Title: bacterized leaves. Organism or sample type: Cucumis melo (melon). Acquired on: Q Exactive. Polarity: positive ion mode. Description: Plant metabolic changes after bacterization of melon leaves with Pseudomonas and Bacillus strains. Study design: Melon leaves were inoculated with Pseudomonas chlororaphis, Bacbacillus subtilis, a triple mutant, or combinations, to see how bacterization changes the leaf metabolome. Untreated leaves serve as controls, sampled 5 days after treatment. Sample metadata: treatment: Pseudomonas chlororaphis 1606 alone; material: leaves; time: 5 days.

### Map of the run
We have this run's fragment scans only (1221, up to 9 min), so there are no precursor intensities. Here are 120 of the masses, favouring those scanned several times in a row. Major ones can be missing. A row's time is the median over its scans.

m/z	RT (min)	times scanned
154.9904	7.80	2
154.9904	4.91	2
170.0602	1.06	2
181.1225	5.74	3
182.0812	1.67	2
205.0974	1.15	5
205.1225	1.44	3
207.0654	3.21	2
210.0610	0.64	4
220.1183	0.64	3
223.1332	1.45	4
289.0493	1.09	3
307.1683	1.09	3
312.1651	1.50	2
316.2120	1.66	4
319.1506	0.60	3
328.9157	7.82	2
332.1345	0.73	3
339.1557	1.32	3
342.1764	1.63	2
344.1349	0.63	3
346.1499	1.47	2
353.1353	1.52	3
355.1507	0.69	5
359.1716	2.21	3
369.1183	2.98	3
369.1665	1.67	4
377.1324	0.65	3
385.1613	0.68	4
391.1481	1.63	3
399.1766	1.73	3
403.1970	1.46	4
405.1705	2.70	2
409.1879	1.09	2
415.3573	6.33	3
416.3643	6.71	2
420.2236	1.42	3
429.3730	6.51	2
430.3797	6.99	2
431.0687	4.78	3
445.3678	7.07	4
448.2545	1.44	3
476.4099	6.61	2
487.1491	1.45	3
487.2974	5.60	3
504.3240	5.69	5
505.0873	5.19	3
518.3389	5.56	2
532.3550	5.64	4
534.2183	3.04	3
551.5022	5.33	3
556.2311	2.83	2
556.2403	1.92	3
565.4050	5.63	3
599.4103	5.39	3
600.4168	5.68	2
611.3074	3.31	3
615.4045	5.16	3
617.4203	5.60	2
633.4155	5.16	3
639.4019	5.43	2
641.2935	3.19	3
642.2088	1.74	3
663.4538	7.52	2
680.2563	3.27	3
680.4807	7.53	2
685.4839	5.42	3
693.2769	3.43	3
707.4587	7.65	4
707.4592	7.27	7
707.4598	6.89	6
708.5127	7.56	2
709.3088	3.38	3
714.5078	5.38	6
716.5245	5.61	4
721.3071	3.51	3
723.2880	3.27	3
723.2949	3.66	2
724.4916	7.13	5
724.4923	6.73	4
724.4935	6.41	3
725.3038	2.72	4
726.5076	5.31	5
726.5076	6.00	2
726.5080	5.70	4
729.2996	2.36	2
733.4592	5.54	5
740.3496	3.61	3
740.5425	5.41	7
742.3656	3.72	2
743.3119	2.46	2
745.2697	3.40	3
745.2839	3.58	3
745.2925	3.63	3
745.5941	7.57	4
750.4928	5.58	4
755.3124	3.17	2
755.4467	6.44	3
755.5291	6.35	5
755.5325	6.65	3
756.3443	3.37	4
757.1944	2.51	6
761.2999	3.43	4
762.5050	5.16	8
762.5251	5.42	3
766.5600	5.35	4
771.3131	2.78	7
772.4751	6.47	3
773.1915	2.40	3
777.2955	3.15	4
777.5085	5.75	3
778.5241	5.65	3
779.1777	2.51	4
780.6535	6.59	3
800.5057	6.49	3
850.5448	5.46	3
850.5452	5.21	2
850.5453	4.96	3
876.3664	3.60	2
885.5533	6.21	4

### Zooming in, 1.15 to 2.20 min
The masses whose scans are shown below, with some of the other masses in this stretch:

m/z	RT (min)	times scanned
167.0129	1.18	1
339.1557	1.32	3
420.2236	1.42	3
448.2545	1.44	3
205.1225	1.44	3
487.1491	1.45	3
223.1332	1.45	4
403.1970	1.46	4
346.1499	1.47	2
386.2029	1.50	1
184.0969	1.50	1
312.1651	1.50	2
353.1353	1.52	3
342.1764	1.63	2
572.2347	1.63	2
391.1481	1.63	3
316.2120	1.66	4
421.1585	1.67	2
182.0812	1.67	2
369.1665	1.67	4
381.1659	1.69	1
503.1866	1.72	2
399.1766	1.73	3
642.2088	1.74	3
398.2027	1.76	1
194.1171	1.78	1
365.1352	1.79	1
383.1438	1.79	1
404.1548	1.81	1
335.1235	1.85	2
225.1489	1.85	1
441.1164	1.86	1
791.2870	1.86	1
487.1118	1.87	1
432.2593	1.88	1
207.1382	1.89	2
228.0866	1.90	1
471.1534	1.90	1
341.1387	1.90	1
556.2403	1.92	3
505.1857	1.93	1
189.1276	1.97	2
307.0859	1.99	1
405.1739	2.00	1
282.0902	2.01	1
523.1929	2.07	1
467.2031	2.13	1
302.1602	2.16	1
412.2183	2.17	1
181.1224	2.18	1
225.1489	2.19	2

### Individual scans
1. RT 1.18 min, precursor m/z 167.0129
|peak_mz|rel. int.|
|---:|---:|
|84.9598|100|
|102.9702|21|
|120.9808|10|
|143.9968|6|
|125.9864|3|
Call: Reads as inorganic or metal-containing ion.

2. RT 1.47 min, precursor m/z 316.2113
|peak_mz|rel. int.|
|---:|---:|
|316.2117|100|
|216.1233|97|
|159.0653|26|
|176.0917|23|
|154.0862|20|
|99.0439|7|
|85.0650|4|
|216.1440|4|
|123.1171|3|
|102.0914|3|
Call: Tentatively COC(=O)CCC(=O)OCCN1C(C)(C)CC(O)CC1(C)C (C16H29NO5, [M+H]+).
Candidates for C16H29NO5 [M+H]+, with the chance of each: 0.64 COC(=O)CCC(=O)OCCN1C(C)(C)CC(O)CC1(C)C | 0.06 C=C(CC(=O)OC)OOCCN1C(C)(C)CC(O)CC1(C)C | 0.03 COC(=O)CCC(=O)OCCN1C(C)(C)CCC(O)C1(C)C | 0.27 something else
Peak formulas, by exact mass: m/z 316.2117 C16H30NO5+ (precursor) | m/z 216.1233 C10H18NO4+ | m/z 176.0917 C7H14NO4+ | m/z 159.0653 C7H11O4+ | m/z 154.0862 C8H12NO2+ | m/z 99.0439 C5H7O2+

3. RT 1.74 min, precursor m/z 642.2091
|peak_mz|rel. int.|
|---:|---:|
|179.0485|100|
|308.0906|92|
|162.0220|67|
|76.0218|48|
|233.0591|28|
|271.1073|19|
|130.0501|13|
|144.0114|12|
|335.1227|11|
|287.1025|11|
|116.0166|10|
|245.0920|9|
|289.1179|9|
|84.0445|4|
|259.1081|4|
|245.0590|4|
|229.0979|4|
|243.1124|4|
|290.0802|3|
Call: Tentative composition C26H36N5O12S+.
Peak formulas, by exact mass: m/z 162.0220 C5H8NO3S+ | m/z 144.0114 C5H6NO2S+ | m/z 130.0501 C5H8NO3+ | m/z 116.0166 C4H6NOS+ | m/z 84.0445 C4H6NO+ | m/z 76.0218 C2H6NS+

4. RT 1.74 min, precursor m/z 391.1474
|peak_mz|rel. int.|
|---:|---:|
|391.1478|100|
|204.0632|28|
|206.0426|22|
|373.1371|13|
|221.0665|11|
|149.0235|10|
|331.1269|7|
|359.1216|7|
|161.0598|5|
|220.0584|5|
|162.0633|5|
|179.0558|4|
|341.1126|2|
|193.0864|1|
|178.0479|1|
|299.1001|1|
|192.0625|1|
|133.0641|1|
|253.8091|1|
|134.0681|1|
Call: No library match. No formula scored well. Losses from the precursor: H2O to 373.1371, CH4O to 359.1216, C2H4O2 to 331.1269.

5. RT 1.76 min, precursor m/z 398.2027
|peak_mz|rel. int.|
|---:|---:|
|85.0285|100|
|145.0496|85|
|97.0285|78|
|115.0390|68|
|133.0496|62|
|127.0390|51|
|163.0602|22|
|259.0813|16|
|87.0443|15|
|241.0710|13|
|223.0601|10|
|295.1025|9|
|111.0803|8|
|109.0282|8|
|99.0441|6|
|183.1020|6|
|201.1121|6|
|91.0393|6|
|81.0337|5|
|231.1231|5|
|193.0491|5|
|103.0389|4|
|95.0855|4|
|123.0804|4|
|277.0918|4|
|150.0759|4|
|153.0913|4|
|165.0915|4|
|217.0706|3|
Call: Tentatively C=C(C)CCOC1OC(COC2OCC(O)C(O)C2O)C(O)C(O)C1O or a related isomer (C16H28O10, [M+NH4]+). Likely class: Fatty Acyls.
Candidates for C16H28O10 [M+NH4]+, with the chance of each: 0.08 C=C(C)CCOC1OC(COC2OCC(O)C(O)C2O)C(O)C(O)C1O | 0.05 C=C(C)CCOC1OC(COC2OC(CO)C(O)C2O)C(O)C(O)C1O | 0.05 CCC=CCOC1OC(COC2OCC(O)C(O)C2O)C(O)C(O)C1O | 0.82 something else
Peak formulas, by exact mass: m/z 295.1025 C11H19O9+ | m/z 231.1231 C11H19O5+ | m/z 201.1121 C10H17O4+ | m/z 193.0491 C10H9O4+ | m/z 183.1020 C10H15O3+ | m/z 163.0602 C6H11O5+ | m/z 145.0496 C6H9O4+ | m/z 133.0496 C5H9O4+ | m/z 127.0390 C6H7O3+ | m/z 123.0804 C8H11O+ | m/z 115.0390 C5H7O3+ | m/z 111.0803 C7H11O+ | m/z 109.0282 C6H5O2+ | m/z 103.0389 C4H7O3+ | m/z 99.0441 C5H7O2+ | m/z 97.0285 C5H5O2+ | m/z 95.0855 C7H11+ | m/z 91.0393 C3H7O3+ | m/z 87.0443 C4H7O2+ | m/z 85.0285 C4H5O2+ | m/z 81.0337 C5H5O+

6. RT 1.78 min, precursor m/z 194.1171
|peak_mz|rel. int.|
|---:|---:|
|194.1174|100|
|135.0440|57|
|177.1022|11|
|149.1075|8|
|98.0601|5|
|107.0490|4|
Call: Tentative composition C11H16NO2+. This scan alone may not settle the call.
Peak formulas, by exact mass: m/z 194.1174 C11H16NO2+ (precursor) | m/z 135.0440 C8H7O2+ | m/z 107.0490 C7H7O+ | m/z 98.0601 C5H8NO+

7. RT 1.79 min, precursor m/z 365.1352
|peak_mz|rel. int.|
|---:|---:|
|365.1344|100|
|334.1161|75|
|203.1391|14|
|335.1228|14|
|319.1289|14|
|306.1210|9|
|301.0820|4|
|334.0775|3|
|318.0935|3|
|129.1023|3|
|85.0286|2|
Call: Tentative composition C17H21N2O7+.
Peak formulas, by exact mass: m/z 365.1344 C17H21N2O7+ (precursor) | m/z 335.1228 C16H19N2O6+ | m/z 334.1161 C16H18N2O6+• | m/z 319.1289 C16H19N2O5+ | m/z 306.1210 C15H18N2O5+• | m/z 301.0820 C15H13N2O5+

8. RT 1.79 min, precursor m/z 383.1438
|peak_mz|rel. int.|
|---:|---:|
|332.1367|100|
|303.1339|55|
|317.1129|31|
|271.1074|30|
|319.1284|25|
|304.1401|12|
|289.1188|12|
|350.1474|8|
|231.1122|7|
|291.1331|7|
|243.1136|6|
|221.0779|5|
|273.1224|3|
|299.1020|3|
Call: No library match. Ranked ion formulas (unconfirmed): C17H23N2O8+, score 0.09. Losses from the precursor: CH2O2 + H2O to 319.1284.

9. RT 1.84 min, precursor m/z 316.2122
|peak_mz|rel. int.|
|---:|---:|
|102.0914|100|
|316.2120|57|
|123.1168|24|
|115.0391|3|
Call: C16H30NO5+; most likely C16H29NO5 as [M+H]+. No structure assigned. Likely class: Fatty Acyls.
Candidates for C16H29NO5 [M+H]+, with the chance of each: 0.11 COC(=O)CCC(=O)OCCN1C(C)(C)CC(O)CC1(C)C | 0.03 CC1(C)CC(OC(=O)CCCC(=O)O)CC(C)(C)N1CCO (in silico) | 0.03 COC(=O)CCC(=O)OC1CC(C)(C)N(CCO)C(C)(C)C1 (in silico) | 0.83 something else
Peak formulas, by exact mass: m/z 316.2120 C16H30NO5+ (precursor) | m/z 123.1168 C9H15+ | m/z 102.0914 C5H12NO+

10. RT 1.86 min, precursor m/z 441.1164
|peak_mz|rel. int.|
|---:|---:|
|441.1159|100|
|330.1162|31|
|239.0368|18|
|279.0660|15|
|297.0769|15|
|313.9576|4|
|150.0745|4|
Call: Tentative composition C21H22NaO9+. This scan alone may not settle the call.
Candidates for C21H22O9 [M+Na]+, with the chance of each: 0.22 Liquiritin, O=C1CC(c2ccc(OC3OC(CO)C(O)C(O)C3O)cc2)Oc2cc(O)ccc21 | 0.78 something else
Peak formulas, by exact mass: m/z 441.1159 C21H22NaO9+ (precursor) | m/z 297.0769 C17H13O5+ | m/z 279.0660 C17H11O4+ | m/z 239.0368 C5H12NaO9+

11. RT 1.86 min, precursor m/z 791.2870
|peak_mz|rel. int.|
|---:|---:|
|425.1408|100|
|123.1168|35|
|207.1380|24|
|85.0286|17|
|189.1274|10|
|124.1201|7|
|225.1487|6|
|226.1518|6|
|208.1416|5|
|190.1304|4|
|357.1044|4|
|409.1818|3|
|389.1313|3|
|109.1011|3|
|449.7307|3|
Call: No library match. No formula scored well. By mass alone: 123.1168 C9H15+, 85.0286 C4H5O2+.

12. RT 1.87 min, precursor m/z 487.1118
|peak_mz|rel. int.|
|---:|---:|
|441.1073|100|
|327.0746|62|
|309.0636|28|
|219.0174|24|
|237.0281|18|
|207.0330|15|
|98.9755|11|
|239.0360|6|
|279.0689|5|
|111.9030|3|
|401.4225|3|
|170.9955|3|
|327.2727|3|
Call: Reads as metal adduct ion.

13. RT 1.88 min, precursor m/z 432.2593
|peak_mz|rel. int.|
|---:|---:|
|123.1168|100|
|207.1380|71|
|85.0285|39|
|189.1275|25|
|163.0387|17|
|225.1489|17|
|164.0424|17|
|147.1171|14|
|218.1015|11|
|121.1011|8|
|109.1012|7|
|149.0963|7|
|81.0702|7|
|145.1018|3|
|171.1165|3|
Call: C21H38NO8+; most likely C21H34O8 as [M+NH4]+. No structure assigned.
Peak formulas, by exact mass: m/z 225.1489 C13H21O3+ | m/z 218.1015 C9H16NO5+ | m/z 207.1380 C13H19O2+ | m/z 189.1275 C13H17O+ | m/z 163.0387 C9H7O3+ | m/z 149.0963 C10H13O+ | m/z 147.1171 C11H15+ | m/z 123.1168 C9H15+ | m/z 121.1011 C9H13+ | m/z 109.1012 C8H13+ | m/z 85.0285 C4H5O2+ | m/z 81.0702 C6H9+

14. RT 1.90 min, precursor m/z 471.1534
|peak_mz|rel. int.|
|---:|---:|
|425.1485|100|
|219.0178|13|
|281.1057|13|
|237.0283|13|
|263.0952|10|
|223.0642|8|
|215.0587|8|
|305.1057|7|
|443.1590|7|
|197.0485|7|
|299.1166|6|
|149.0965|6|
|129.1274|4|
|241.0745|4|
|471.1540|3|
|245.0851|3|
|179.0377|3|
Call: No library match. Ranked ion formulas (unconfirmed): C18H31O12S+, score 0.63. Under C18H31O12S+: fragment formulas: 443.1590 C17H31O11S+, 425.1485 C17H29O10S+, 305.1057 C13H21O6S+, 299.1166 C11H23O7S+, 281.1057 C11H21O6S+, 263.0952 C11H19O5S+, 223.0642 C8H15O5S+, 219.0178 C4H11O8S+, 215.0587 C6H15O6S+, 197.0485 C6H13O5S+, 149.0965 C10H13O+, 129.1274 C8H17O+. Losses from the precursor: CH2O2 to 425.1485.

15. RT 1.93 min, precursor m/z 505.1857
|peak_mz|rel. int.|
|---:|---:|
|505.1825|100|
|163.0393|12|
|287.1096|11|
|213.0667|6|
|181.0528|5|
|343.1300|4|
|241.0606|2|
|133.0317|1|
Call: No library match. Ranked ion formulas (unconfirmed): C21H33N2O10S+, score 0.57. Under C21H33N2O10S+: assigned ions: 343.1300 C18H19N2O5+, 287.1096 C8H19N2O9+, 241.0606 C13H9N2O3+, 181.0528 C6H13O4S+, 163.0393 C9H7O3+, 133.0317 C5H9O2S+.

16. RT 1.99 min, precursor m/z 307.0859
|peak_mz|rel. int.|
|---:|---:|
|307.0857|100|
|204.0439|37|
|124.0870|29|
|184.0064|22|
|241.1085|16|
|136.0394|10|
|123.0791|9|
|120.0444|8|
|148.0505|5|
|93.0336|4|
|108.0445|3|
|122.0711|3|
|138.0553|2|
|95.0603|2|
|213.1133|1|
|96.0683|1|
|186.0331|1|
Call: Likely Cc1cc(C)nc(NS(=O)(=O)c2ccc(NC=O)cc2)n1 (C13H14N4O3S, [M+H]+). Likely class: Benzene and substituted derivatives.
Candidates for C13H14N4O3S [M+H]+, with the chance of each: 0.73 Cc1cc(C)nc(NS(=O)(=O)c2ccc(NC=O)cc2)n1 | 0.27 something else
Peak formulas, by exact mass: m/z 307.0857 C13H15N4O3S+ (precursor) | m/z 241.1085 C13H13N4O+ | m/z 204.0439 C6H10N3O3S+ | m/z 184.0064 C7H6NO3S+ | m/z 148.0505 C7H6N3O+ | m/z 138.0553 C7H8NO2+ | m/z 136.0394 C7H6NO2+ | m/z 124.0870 C6H10N3+ | m/z 123.0791 C6H9N3+• | m/z 122.0711 C6H8N3+ | m/z 120.0444 C7H6NO+ | m/z 108.0445 C6H6NO+ | m/z 95.0603 C5H7N2+ | m/z 93.0336 C6H5O+

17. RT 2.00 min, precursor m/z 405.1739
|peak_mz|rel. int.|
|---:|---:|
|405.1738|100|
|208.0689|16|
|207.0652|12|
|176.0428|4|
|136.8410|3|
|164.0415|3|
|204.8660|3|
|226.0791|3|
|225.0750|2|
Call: The ion is C16H30NaO10+. This ion alone may not settle the call.

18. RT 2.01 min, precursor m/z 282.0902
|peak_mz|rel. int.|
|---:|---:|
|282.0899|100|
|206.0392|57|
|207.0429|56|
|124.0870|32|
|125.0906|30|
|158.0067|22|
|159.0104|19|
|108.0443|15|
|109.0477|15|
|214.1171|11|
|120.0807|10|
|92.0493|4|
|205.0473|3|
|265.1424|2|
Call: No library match. No formula scored well. By mass alone: 124.0870 C6H10N3+, 120.0807 C8H10N+, 108.0443 C6H6NO+, 92.0493 C6H6N+. Often a marker: 120.0807 (phenylalanine immonium); isomers are possible.

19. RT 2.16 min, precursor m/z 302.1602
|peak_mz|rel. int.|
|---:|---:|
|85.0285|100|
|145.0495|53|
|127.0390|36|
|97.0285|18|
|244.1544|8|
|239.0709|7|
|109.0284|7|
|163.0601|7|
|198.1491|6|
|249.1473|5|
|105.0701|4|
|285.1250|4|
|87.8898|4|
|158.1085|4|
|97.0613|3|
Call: [M+NH4]+ of C14H20O6; probably Phenylethyl 2-Glucoside, OCC1OC(OCCc2ccccc2)C(O)C(O)C1O or a near isomer. Likely class: Organooxygen compounds.
Peak formulas, by exact mass: m/z 244.1544 C12H22NO4+ | m/z 198.1491 C11H20NO2+ | m/z 163.0601 C6H11O5+ | m/z 145.0495 C6H9O4+ | m/z 127.0390 C6H7O3+ | m/z 109.0284 C6H5O2+ | m/z 105.0701 C8H9+ | m/z 97.0285 C5H5O2+ | m/z 85.0285 C4H5O2+

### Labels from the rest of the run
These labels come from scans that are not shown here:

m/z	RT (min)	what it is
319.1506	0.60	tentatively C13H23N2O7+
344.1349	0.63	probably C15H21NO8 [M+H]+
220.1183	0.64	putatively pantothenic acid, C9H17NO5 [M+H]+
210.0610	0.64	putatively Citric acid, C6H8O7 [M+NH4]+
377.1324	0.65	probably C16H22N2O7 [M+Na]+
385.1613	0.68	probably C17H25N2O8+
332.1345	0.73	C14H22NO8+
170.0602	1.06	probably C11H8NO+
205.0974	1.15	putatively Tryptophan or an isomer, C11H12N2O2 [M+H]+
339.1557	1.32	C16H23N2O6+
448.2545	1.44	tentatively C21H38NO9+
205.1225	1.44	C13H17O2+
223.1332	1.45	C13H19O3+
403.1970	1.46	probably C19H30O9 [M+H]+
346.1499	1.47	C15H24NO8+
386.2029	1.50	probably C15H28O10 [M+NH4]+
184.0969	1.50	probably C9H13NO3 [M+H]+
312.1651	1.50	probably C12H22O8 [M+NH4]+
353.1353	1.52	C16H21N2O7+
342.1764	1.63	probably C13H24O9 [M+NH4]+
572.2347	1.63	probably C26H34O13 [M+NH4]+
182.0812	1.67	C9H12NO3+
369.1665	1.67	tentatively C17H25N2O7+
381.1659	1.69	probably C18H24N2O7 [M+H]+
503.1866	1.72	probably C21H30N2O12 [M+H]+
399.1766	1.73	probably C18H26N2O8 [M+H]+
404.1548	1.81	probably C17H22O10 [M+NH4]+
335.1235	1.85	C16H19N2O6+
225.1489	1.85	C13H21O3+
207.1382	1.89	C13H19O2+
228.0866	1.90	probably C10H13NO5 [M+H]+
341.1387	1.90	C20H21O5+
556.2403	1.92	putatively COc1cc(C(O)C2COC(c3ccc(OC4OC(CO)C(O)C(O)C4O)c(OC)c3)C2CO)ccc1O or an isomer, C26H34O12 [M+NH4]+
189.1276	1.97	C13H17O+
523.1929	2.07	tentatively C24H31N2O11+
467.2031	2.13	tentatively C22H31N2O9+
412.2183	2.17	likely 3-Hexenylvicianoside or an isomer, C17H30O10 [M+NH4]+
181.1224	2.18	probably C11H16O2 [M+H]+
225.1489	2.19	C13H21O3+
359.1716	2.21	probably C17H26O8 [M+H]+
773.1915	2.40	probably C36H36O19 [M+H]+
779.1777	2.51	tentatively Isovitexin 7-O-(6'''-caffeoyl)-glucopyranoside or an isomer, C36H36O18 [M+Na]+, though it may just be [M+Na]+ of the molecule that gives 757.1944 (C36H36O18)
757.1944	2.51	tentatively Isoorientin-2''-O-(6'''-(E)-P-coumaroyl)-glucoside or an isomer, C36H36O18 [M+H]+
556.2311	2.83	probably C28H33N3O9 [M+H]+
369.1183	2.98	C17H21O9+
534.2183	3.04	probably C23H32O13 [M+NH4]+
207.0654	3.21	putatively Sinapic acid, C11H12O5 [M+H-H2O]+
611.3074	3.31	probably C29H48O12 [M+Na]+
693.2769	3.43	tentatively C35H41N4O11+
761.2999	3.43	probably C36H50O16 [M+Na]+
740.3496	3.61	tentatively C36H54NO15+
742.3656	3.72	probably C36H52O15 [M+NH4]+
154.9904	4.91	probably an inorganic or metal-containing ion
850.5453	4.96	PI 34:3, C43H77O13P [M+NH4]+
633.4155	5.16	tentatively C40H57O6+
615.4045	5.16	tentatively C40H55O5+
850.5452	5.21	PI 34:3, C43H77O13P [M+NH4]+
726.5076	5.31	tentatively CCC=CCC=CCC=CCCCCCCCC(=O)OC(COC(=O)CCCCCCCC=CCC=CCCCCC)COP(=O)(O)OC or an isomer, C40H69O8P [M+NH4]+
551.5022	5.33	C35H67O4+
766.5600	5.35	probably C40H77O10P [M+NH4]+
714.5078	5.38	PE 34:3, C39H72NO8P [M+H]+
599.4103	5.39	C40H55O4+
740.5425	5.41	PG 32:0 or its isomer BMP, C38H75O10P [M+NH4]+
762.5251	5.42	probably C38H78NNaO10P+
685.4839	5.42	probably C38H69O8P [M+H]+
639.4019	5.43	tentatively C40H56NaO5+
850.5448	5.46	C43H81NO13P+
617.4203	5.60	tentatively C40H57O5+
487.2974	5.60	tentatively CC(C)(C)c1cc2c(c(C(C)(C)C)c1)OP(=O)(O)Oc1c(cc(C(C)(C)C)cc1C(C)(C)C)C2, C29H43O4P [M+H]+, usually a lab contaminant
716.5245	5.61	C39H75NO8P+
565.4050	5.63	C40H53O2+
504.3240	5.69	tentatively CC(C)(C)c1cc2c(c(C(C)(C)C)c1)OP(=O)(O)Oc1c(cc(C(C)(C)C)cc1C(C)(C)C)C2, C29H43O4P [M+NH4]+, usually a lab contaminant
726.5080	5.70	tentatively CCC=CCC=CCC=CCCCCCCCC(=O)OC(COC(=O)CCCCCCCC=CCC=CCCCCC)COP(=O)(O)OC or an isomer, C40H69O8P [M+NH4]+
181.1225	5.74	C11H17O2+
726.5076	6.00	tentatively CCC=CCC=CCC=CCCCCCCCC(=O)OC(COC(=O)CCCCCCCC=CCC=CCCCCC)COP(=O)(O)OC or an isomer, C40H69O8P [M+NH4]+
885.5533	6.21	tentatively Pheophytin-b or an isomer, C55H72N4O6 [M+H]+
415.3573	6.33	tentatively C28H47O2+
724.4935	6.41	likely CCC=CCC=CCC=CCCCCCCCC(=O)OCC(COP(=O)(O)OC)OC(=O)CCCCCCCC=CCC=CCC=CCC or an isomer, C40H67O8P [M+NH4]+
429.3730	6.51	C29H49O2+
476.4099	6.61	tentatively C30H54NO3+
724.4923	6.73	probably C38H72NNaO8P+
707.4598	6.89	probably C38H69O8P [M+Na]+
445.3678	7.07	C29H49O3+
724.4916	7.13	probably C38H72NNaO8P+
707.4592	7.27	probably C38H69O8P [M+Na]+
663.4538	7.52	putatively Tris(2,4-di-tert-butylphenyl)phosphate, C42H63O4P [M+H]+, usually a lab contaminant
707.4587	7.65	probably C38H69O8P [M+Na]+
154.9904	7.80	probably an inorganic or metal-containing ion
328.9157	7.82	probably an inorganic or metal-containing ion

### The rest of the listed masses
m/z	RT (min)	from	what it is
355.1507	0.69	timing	probably [M+H]+ of the molecule that gives 377.1324 (C16H22N2O7)
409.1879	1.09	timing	probably [2M+H]+ of the molecule that gives 205.0974 (putatively Tryptophan or an isomer)
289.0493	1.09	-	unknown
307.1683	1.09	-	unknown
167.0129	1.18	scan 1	probably an inorganic or metal-containing ion
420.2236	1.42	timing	probably [M+NH4]+ of the molecule that gives 403.1970 (C19H30O9)
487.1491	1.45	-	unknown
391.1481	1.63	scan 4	unknown
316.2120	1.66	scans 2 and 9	tentatively COC(=O)CCC(=O)OCCN1C(C)(C)CC(O)CC1(C)C, C16H29NO5 [M+H]+, usually a lab contaminant
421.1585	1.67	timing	probably [M+Na]+ of the molecule that gives 399.1766 (C18H26N2O8)
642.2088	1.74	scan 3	tentatively C26H36N5O12S+
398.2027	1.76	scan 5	tentatively C=C(C)CCOC1OC(COC2OCC(O)C(O)C2O)C(O)C(O)C1O or an isomer, C16H28O10 [M+NH4]+
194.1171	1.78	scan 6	tentatively C11H16NO2+
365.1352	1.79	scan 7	tentatively C17H21N2O7+
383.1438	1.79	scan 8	unknown
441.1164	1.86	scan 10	tentatively C21H22NaO9+
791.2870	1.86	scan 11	unknown
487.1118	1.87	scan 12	probably a metal adduct ion
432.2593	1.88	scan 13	probably C21H34O8 [M+NH4]+
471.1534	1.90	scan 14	unknown
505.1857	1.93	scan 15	unknown
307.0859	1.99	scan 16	likely Cc1cc(C)nc(NS(=O)(=O)c2ccc(NC=O)cc2)n1, C13H14N4O3S [M+H]+
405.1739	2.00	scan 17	probably C16H30NaO10+
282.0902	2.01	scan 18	unknown
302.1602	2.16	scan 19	likely Phenylethyl 2-Glucoside or an isomer, C14H20O6 [M+NH4]+
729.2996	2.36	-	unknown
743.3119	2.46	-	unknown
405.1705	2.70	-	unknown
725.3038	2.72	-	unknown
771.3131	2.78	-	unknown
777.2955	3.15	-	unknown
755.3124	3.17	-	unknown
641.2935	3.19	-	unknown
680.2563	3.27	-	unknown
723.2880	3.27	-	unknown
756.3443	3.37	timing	probably [M+NH4]+ of the molecule that gives 761.2999 (C36H50O16)
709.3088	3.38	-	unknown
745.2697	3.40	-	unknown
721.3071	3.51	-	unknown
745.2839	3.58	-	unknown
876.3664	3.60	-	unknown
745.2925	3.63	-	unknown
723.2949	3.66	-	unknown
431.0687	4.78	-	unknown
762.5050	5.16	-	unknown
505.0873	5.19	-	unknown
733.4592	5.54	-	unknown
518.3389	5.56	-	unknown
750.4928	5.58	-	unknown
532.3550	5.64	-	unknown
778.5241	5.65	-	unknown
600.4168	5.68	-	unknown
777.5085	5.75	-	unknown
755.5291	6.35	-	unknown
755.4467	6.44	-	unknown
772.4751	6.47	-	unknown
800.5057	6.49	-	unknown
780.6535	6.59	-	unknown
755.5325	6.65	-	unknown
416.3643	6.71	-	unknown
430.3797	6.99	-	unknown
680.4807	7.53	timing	probably [M+NH4]+ of the molecule that gives 663.4538 (putatively Tris(2,4-di-tert-butylphenyl)phosphate), usually a lab contaminant
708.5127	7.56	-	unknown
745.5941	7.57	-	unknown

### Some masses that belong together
- At 0.65 min, 2 masses probably come from one molecule, C16H22N2O7: 377.1324 [M+Na]+ and 355.1507 [M+H]+.
- At 1.15 min, 2 masses probably come from one molecule, putatively Tryptophan or an isomer (C11H12N2O2): 205.0974 [M+H]+ and 409.1879 [2M+H]+.
- At 1.46 min, 2 masses probably come from one molecule, C19H30O9: 403.1970 [M+H]+ and 420.2236 [M+NH4]+.
- At 1.73 min, 2 masses probably come from one molecule, C18H26N2O8: 399.1766 [M+H]+ and 421.1585 [M+Na]+.
- At 3.43 min, 2 masses probably come from one molecule, C36H50O16: 761.2999 [M+Na]+ and 756.3443 [M+NH4]+.
- At 7.52 min, 2 masses probably come from one molecule, putatively Tris(2,4-di-tert-butylphenyl)phosphate (C42H63O4P), usually a lab contaminant: 663.4538 [M+H]+ and 680.4807 [M+NH4]+.